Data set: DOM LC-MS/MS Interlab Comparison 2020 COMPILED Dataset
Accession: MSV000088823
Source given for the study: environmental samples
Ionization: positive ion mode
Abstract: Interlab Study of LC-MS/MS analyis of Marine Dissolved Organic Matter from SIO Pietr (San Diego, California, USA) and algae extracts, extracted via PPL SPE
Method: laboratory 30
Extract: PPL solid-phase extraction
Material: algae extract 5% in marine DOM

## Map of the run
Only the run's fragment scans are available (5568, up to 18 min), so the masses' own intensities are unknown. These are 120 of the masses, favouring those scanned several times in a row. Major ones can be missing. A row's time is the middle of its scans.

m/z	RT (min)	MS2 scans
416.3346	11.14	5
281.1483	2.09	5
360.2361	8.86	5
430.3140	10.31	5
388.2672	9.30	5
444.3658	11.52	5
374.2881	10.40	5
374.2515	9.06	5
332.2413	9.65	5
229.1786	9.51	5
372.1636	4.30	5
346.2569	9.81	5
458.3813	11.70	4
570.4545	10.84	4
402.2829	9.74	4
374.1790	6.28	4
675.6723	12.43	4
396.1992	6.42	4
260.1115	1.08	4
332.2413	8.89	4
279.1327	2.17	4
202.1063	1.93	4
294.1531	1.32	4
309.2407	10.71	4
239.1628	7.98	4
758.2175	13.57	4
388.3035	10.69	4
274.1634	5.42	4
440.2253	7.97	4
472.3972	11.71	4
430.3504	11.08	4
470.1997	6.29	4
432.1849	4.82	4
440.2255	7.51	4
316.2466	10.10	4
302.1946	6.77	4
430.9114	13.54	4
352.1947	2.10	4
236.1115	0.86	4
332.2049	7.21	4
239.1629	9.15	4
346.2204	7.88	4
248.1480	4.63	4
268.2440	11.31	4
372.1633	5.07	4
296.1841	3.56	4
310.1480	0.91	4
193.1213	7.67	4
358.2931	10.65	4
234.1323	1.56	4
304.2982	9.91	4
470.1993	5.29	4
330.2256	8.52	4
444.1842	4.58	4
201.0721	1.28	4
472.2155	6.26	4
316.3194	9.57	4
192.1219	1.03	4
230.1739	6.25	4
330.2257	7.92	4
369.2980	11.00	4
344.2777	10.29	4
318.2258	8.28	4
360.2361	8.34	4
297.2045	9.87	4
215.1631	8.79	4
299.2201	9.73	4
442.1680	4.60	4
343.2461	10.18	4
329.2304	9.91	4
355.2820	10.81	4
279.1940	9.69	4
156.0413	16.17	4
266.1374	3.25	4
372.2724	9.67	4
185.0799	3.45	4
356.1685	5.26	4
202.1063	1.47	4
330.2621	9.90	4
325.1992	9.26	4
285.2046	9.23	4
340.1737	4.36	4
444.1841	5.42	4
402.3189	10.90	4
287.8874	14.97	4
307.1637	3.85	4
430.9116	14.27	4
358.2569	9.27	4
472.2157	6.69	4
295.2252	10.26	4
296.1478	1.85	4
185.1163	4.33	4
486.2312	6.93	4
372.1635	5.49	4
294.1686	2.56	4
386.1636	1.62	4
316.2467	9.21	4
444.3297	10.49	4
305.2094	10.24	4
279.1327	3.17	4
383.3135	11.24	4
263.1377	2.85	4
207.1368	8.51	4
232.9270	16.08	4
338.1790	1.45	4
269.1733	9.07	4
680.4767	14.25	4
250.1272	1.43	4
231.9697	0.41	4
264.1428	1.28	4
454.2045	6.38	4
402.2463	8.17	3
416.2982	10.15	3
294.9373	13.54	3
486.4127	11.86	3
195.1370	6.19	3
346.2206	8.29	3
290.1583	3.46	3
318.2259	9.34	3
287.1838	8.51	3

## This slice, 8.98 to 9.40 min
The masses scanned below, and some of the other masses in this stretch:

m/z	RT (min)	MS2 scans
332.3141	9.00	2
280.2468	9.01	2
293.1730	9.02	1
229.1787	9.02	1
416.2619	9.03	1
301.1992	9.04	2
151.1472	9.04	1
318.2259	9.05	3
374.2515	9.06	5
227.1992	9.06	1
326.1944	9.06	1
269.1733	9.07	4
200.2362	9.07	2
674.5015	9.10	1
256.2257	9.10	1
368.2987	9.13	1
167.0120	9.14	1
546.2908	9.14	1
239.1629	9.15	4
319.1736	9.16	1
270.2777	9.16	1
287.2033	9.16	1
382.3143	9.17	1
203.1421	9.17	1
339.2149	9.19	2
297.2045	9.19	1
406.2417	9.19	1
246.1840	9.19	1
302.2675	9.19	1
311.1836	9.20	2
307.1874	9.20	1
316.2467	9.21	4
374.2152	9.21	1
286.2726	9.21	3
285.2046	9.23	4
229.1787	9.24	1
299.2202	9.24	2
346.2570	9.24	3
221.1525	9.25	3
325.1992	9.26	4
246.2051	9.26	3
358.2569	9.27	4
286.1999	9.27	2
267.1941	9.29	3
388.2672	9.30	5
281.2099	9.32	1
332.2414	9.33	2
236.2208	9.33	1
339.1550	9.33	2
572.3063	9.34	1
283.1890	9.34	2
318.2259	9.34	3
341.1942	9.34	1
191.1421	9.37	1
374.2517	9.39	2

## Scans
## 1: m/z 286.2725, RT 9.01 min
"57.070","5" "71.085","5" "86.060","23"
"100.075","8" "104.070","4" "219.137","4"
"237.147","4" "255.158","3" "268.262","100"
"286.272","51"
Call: C17H36NO2+; most likely C17H35NO2 as [M+H]+. No structure assigned.
Assigned peaks: 286.272 = C17H36NO2+ precursor; 268.262 = C17H34NO+ (H2O lost); 104.070 = C4H10NO2+; 100.075 = C5H10NO+; 86.060 = C4H8NO+; 71.085 = C5H11+; 57.070 = C4H9+

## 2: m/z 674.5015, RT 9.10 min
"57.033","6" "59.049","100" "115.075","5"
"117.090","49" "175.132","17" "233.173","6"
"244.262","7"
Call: [M+NH4]+ of C33H68O12: PPG (11), CC(O)COC(C)COC(C)COC(C)COC(C)COC(C)COC(C)COC(C)COC(C)COC(C)COC(C)CO. Class: Organooxygen compounds.
Assigned peaks: 244.262 = C15H34NO+; 233.173 = C12H25O4+; 175.132 = C9H19O3+; 117.090 = C6H13O2+; 115.075 = C6H11O2+; 59.049 = C3H7O+; 57.033 = C3H5O+
Possible structures for C33H68O12 [M+NH4]+ (probability): PPG (11), CC(O)COC(C)COC(C)COC(C)COC(C)COC(C)COC(C)COC(C)COC(C)COC(C)COC(C)CO: 0.94; none of these: 0.06

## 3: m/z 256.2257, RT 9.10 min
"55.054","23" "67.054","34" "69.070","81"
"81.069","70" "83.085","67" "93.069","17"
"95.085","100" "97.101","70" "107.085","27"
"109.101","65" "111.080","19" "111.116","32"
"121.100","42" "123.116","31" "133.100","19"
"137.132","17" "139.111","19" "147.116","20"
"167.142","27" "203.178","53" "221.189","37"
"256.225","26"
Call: The ion is C15H30NO2+.
Assigned peaks: 256.225 = C15H30NO2+ precursor; 221.189 = C15H25O+ (H2O + NH3 lost); 203.178 = C15H23+ (2 H2O + NH3 lost); 167.142 = C11H19O+ (C4H11NO lost); 139.111 = C9H15O+; 137.132 = C10H17+; 133.100 = C10H13+; 123.116 = C9H15+; 121.100 = C9H13+; 111.116 = C8H15+; 111.080 = C7H11O+; 109.101 = C8H13+; 107.085 = C8H11+; 97.101 = C7H13+; 95.085 = C7H11+; 93.069 = C7H9+; 83.085 = C6H11+; 81.069 = C6H9+; 69.070 = C5H9+; 67.054 = C5H7+; 55.054 = C4H7+

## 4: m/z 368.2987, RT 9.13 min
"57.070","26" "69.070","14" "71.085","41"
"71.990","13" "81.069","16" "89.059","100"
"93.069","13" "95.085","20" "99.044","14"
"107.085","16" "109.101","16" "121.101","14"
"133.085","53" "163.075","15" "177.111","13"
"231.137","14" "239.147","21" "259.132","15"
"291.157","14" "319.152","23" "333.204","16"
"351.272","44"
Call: C18H42NO6+; most likely C18H38O6 as [M+NH4]+. No structure assigned. Class: Organooxygen compounds.
Assigned peaks: 351.272 = C18H39O6+ (NH3 lost); 239.147 = C10H23O6+; 177.111 = C8H17O4+; 133.085 = C6H13O3+; 121.101 = C9H13+; 109.101 = C8H13+; 107.085 = C8H11+; 99.044 = C5H7O2+; 95.085 = C7H11+; 93.069 = C7H9+; 89.059 = C4H9O2+; 81.069 = C6H9+; 71.085 = C5H11+; 69.070 = C5H9+; 57.070 = C4H9+
Possible structures for C18H38O6 [M+NH4]+ (probability): 3,6,9,12,15-Pentaoxatricosan-1-ol, CCCCCCCCOCCOCCOCCOCCOCCO: 0.41; none of these: 0.59

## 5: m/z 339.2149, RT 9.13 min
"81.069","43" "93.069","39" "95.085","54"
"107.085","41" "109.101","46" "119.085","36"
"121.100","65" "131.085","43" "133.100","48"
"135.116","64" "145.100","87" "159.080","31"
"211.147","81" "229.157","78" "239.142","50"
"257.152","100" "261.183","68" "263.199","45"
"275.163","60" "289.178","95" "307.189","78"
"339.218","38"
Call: The ion is C19H31O5+.
Assigned peaks: 339.218 = C19H31O5+ precursor; 307.189 = C18H27O4+ (CH4O lost); 289.178 = C18H25O3+; 275.163 = C17H23O3+; 263.199 = C17H27O2+ (C2H4O3 lost); 261.183 = C17H25O2+ (C2H6O3 lost); 257.152 = C17H21O2+; 239.142 = C17H19O+; 229.157 = C16H21O+; 211.147 = C16H19+; 159.080 = C11H11O+; 145.100 = C11H13+; 135.116 = C10H15+; 133.100 = C10H13+; 131.085 = C10H11+; 121.100 = C9H13+; 119.085 = C9H11+; 109.101 = C8H13+; 107.085 = C8H11+; 95.085 = C7H11+; 93.069 = C7H9+; 81.069 = C6H9+

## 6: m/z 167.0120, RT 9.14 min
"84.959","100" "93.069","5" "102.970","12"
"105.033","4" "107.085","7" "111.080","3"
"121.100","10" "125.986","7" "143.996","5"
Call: Likely calcium adduct ion: CaC5H7N2O2+.

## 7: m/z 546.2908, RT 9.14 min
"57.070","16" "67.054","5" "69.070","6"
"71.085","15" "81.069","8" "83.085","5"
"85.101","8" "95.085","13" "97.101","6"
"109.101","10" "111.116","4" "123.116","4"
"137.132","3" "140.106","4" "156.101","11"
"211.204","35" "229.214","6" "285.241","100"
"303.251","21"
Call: A weak lead: SQMG 14:0, C23H44O11S, [M+NH4]+.
Assigned peaks: 303.251 = C17H35O4+; 285.241 = C17H33O3+; 211.204 = C14H27O+; 156.101 = C8H14NO2+; 123.116 = C9H15+; 111.116 = C8H15+; 109.101 = C8H13+; 97.101 = C7H13+; 95.085 = C7H11+; 85.101 = C6H13+; 83.085 = C6H11+; 81.069 = C6H9+; 71.085 = C5H11+; 69.070 = C5H9+; 67.054 = C5H7+; 57.070 = C4H9+

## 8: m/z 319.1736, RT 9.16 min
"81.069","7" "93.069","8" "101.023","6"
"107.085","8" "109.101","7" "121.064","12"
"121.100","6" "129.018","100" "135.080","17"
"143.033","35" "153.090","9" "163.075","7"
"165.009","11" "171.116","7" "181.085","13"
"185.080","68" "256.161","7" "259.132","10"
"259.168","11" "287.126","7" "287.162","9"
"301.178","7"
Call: C15H27O7+; most likely C15H26O7 as [M+H]+. No structure assigned.
Assigned peaks: 185.080 = C9H13O4+; 171.116 = C13H15+; 163.075 = C10H11O2+; 153.090 = C9H13O2+; 143.033 = C6H7O4+; 135.080 = C9H11O+; 129.018 = C5H5O4+; 121.100 = C9H13+; 121.064 = C8H9O+; 109.101 = C8H13+; 107.085 = C8H11+; 101.023 = C4H5O3+; 93.069 = C7H9+; 81.069 = C6H9+

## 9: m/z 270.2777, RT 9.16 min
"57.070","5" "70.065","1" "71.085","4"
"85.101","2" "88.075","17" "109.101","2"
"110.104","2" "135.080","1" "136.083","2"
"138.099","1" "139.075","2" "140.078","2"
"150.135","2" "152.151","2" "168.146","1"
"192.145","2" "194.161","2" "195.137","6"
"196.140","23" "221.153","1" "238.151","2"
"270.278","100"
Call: C17H36NO+; most likely C17H35NO as [M+H]+. No structure assigned.

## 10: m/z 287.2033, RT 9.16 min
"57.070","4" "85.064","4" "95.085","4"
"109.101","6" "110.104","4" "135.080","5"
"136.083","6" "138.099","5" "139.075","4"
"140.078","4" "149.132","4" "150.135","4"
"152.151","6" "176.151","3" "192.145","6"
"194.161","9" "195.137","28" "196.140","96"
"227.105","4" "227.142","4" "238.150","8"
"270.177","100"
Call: Tentative composition C15H28NO4+. What was isolated is the M+1 isotope of that ion.

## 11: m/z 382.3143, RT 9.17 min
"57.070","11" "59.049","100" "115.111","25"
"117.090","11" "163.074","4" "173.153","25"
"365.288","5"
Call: C19H44NO6+; most likely C19H40O6 as [M+NH4]+. No structure assigned. Class: Organooxygen compounds.
Assigned peaks: 365.288 = C19H41O6+ (NH3 lost); 173.153 = C10H21O2+; 117.090 = C6H13O2+; 115.111 = C7H15O+; 59.049 = C3H7O+; 57.070 = C4H9+
Possible structures for C19H40O6 [M+NH4]+ (probability): 5,8,11,14-tetramethyl-4,7,10,13,16-pentaoxaicosan-2-ol, CCCCOCC(C)OCC(C)OCC(C)OCC(C)OCC(C)O: 0.21; CCCCOC(C)COC(C)COC(C)COC(C)COC(C)CO: 0.10; CC(C)COC(C)COC(C)COC(C)COC(C)COC(C)CO: 0.06; none of these: 0.63

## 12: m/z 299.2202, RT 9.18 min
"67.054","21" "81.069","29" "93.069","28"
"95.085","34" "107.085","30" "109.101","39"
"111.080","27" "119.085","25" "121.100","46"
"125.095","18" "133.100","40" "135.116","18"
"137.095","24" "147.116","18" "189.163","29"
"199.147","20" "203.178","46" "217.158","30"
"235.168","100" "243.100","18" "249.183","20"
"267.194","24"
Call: C17H31O4+; most likely C17H30O4 as [M+H]+. No structure assigned.
Assigned peaks: 267.194 = C16H27O3+ (CH4O lost); 249.183 = C16H25O2+; 235.168 = C15H23O2+; 217.158 = C15H21O+; 203.178 = C15H23+; 199.147 = C15H19+; 189.163 = C14H21+; 147.116 = C11H15+; 137.095 = C9H13O+; 135.116 = C10H15+; 133.100 = C10H13+; 125.095 = C8H13O+; 121.100 = C9H13+; 119.085 = C9H11+; 111.080 = C7H11O+; 109.101 = C8H13+; 107.085 = C8H11+; 95.085 = C7H11+; 93.069 = C7H9+; 81.069 = C6H9+; 67.054 = C5H7+

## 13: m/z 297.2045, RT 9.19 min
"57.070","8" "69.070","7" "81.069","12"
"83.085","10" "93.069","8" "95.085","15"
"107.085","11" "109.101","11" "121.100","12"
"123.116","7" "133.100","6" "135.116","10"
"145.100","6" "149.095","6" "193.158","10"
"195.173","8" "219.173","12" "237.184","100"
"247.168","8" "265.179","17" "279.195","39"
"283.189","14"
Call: The ion is C17H29O4+.
Assigned peaks: 283.189 = C16H27O4+ (CH2 lost); 279.195 = C17H27O3+ (H2O lost); 265.179 = C16H25O3+ (CH4O lost); 247.168 = C16H23O2+; 237.184 = C15H25O2+ (C2H4O2 lost); 219.173 = C15H23O+ (C2H6O3 lost); 195.173 = C13H23O+; 193.158 = C13H21O+; 149.095 = C10H13O+; 145.100 = C11H13+; 135.116 = C10H15+; 133.100 = C10H13+; 123.116 = C9H15+; 121.100 = C9H13+; 109.101 = C8H13+; 107.085 = C8H11+; 95.085 = C7H11+; 93.069 = C7H9+; 83.085 = C6H11+; 81.069 = C6H9+; 69.070 = C5H9+; 57.070 = C4H9+

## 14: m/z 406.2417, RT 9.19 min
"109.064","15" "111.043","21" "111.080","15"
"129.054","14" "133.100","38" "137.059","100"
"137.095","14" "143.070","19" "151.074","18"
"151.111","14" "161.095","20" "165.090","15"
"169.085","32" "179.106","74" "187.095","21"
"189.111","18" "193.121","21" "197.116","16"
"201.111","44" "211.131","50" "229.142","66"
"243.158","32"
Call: C19H36NO8+; most likely C19H32O8 as [M+NH4]+. No structure assigned.
Assigned peaks: 243.158 = C13H23O4+; 229.142 = C12H21O4+; 211.131 = C12H19O3+; 201.111 = C10H17O4+; 197.116 = C11H17O3+; 193.121 = C12H17O2+; 189.111 = C9H17O4+; 187.095 = C9H15O4+; 179.106 = C11H15O2+; 169.085 = C9H13O3+; 165.090 = C10H13O2+; 161.095 = C11H13O+; 151.111 = C10H15O+; 151.074 = C9H11O2+; 143.070 = C7H11O3+; 137.095 = C9H13O+; 137.059 = C8H9O2+; 133.100 = C10H13+; 129.054 = C6H9O3+; 111.080 = C7H11O+; 111.043 = C6H7O2+; 109.064 = C7H9O+

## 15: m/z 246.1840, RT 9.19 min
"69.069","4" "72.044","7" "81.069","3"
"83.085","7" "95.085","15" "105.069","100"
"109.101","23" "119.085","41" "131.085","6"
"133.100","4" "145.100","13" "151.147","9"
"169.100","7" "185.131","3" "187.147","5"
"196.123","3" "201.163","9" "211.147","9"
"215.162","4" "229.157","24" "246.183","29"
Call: The ion is C16H24NO+.
Assigned peaks: 246.183 = C16H24NO+ precursor; 229.157 = C16H21O+ (NH3 lost); 211.147 = C16H19+ (H2O + NH3 lost); 201.163 = C15H21+ (CH3NO lost); 187.147 = C14H19+ (C2H5NO lost); 169.100 = C13H13+; 151.147 = C11H19+ (C5H5NO lost); 145.100 = C11H13+; 131.085 = C10H11+; 119.085 = C9H11+; 109.101 = C8H13+; 105.069 = C8H9+; 95.085 = C7H11+; 83.085 = C6H11+; 72.044 = C3H6NO+; 69.069 = C5H9+

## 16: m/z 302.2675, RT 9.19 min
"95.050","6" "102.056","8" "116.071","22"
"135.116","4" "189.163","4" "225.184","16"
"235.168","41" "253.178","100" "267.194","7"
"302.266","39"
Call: The ion is C17H36NO3+. This scan alone may not settle the call. Much of the strong signal is not assigned to this ion.

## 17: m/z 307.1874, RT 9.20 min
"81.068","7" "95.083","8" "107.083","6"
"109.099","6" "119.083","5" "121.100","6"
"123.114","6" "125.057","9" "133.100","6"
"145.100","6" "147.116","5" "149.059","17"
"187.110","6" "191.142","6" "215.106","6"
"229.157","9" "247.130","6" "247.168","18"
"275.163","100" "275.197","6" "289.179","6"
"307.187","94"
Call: The ion is C18H27O4+.
Assigned peaks: 307.187 = C18H27O4+ precursor; 289.179 = C18H25O3+ (H2O lost); 275.163 = C17H23O3+ (CH4O lost); 247.168 = C16H23O2+ (C2H4O2 lost); 229.157 = C16H21O+ (C2H6O3 lost); 191.142 = C13H19O+; 187.110 = C13H15O+; 149.059 = C9H9O2+; 147.116 = C11H15+; 145.100 = C11H13+; 133.100 = C10H13+; 121.100 = C9H13+

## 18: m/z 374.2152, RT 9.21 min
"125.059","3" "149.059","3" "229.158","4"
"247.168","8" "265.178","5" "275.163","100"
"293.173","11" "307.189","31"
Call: The ion is C18H32NO7+.
Assigned peaks: 293.173 = C17H25O4+; 275.163 = C17H23O3+; 265.178 = C16H25O3+; 247.168 = C16H23O2+

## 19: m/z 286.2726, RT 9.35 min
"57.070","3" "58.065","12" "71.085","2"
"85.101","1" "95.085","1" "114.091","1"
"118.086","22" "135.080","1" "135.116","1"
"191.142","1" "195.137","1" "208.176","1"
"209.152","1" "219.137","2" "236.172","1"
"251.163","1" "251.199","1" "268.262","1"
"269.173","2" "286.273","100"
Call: The ion is C17H36NO2+.
Assigned peaks: 286.273 = C17H36NO2+ precursor; 268.262 = C17H34NO+ (H2O lost); 135.116 = C10H15+; 118.086 = C5H12NO2+; 95.085 = C7H11+; 85.101 = C6H13+; 71.085 = C5H11+; 58.065 = C3H8N+; 57.070 = C4H9+
Possible structures for C17H36NO2 [M]+ (probability): 2-carboxyethyl-dodecyl-dimethylazanium, CCCCCCCCCCCC[N+](C)(C)CCC(=O)O: 0.37; none of these: 0.63

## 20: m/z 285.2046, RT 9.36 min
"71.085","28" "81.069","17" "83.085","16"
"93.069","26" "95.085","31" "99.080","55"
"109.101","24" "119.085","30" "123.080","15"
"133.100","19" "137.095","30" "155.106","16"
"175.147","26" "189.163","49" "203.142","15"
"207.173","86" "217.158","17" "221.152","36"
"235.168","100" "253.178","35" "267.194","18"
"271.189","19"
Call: C16H29O4+; most likely C16H28O4 as [M+H]+. No structure assigned.
Assigned peaks: 271.189 = C15H27O4+ (CH2 lost); 267.194 = C16H27O3+ (H2O lost); 253.178 = C15H25O3+ (CH4O lost); 235.168 = C15H23O2+; 221.152 = C14H21O2+; 217.158 = C15H21O+; 207.173 = C14H23O+ (C2H6O3 lost); 203.142 = C14H19O+; 189.163 = C14H21+; 175.147 = C13H19+; 155.106 = C9H15O2+; 137.095 = C9H13O+; 133.100 = C10H13+; 123.080 = C8H11O+; 119.085 = C9H11+; 109.101 = C8H13+; 99.080 = C6H11O+; 95.085 = C7H11+; 93.069 = C7H9+; 83.085 = C6H11+; 81.069 = C6H9+; 71.085 = C5H11+

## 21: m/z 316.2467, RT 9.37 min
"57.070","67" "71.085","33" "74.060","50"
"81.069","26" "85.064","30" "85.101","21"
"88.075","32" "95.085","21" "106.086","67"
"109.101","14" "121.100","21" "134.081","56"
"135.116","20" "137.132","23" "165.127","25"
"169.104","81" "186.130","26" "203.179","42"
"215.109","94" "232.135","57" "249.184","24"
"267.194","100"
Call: Comes out with scan 12, and the two masses fit one molecule, C17H30O4, as [M+H]+ there and [M+NH4]+ here. The ion is then C17H34NO4+.
Assigned peaks: 267.194 = C16H27O3+; 249.184 = C16H25O2+; 203.179 = C15H23+; 165.127 = C11H17O+; 137.132 = C10H17+; 135.116 = C10H15+; 121.100 = C9H13+; 109.101 = C8H13+; 95.085 = C7H11+; 85.101 = C6H13+; 85.064 = C5H9O+; 81.069 = C6H9+; 71.085 = C5H11+; 57.070 = C4H9+

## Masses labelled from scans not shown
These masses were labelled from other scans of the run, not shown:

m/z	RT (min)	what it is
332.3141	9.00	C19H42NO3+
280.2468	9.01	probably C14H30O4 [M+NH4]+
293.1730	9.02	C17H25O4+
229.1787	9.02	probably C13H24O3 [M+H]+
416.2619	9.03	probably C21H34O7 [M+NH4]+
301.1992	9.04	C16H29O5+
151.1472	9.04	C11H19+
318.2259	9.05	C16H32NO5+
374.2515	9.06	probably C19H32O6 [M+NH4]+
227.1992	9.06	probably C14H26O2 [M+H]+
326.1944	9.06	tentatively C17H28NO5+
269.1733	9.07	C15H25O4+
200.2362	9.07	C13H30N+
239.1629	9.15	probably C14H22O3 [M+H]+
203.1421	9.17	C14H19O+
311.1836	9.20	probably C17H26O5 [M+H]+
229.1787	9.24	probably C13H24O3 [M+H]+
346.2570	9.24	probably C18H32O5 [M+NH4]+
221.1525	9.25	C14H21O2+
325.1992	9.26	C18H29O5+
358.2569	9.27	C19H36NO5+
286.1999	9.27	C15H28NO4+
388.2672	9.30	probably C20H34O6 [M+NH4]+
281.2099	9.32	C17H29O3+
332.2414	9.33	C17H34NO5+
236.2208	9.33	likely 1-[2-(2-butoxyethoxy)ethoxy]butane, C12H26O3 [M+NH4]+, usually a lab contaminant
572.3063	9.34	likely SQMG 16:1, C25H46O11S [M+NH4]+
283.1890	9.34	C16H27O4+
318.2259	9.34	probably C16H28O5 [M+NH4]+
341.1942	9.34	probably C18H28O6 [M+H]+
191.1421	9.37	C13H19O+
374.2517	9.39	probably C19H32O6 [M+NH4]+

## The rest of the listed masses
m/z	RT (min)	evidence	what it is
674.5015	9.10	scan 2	PPG (11), C33H68O12 [M+NH4]+, usually a lab contaminant
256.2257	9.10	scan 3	C15H30NO2+
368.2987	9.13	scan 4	probably C18H38O6 [M+NH4]+
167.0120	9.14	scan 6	probably a calcium adduct ion
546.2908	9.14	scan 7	tentatively SQMG 14:0, C23H44O11S [M+NH4]+
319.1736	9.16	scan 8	probably C15H26O7 [M+H]+
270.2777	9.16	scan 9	probably C17H35NO [M+H]+
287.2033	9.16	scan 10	perhaps an isotope peak of C15H28NO4+
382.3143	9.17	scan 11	probably C19H40O6 [M+NH4]+
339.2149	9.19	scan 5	C19H31O5+
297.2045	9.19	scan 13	C17H29O4+
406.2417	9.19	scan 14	probably C19H32O8 [M+NH4]+
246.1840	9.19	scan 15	C16H24NO+
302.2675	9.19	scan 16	probably C17H36NO3+ (the spectrum may be mixed)
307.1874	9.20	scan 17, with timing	C18H27O4+, though it may just be [M+Na]+ of the molecule that gives 285.2046 (C16H28O4)
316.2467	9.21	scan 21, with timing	probably [M+NH4]+ of the molecule that gives 299.2202 (C17H30O4)
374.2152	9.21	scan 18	C18H32NO7+
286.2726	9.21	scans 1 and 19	probably C17H35NO2 [M+H]+
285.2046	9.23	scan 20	probably C16H28O4 [M+H]+
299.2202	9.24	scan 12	probably C17H30O4 [M+H]+
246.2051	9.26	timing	probably [M+NH4]+ of the molecule that gives 229.1787 (C13H24O3)
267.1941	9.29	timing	probably [M+H-H2O]+ of the molecule that gives 285.2046 (C16H28O4)
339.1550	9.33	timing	probably [M+K]+ of the molecule that gives 318.2259 (C16H28O5)

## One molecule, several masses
- At 9.23 min, 2 masses probably come from one molecule, C16H28O4: 285.2046 [M+H]+ and 267.1941 [M+H-H2O]+.
- At 9.24 min, 2 masses probably come from one molecule, C13H24O3: 229.1787 [M+H]+ and 246.2051 [M+NH4]+.
- At 9.24 min, 2 masses probably come from one molecule, C17H30O4: 299.2202 [M+H]+ and 316.2467 [M+NH4]+.
- At 9.34 min, 2 masses probably come from one molecule, C16H28O5: 318.2259 [M+NH4]+ and 339.1550 [M+K]+.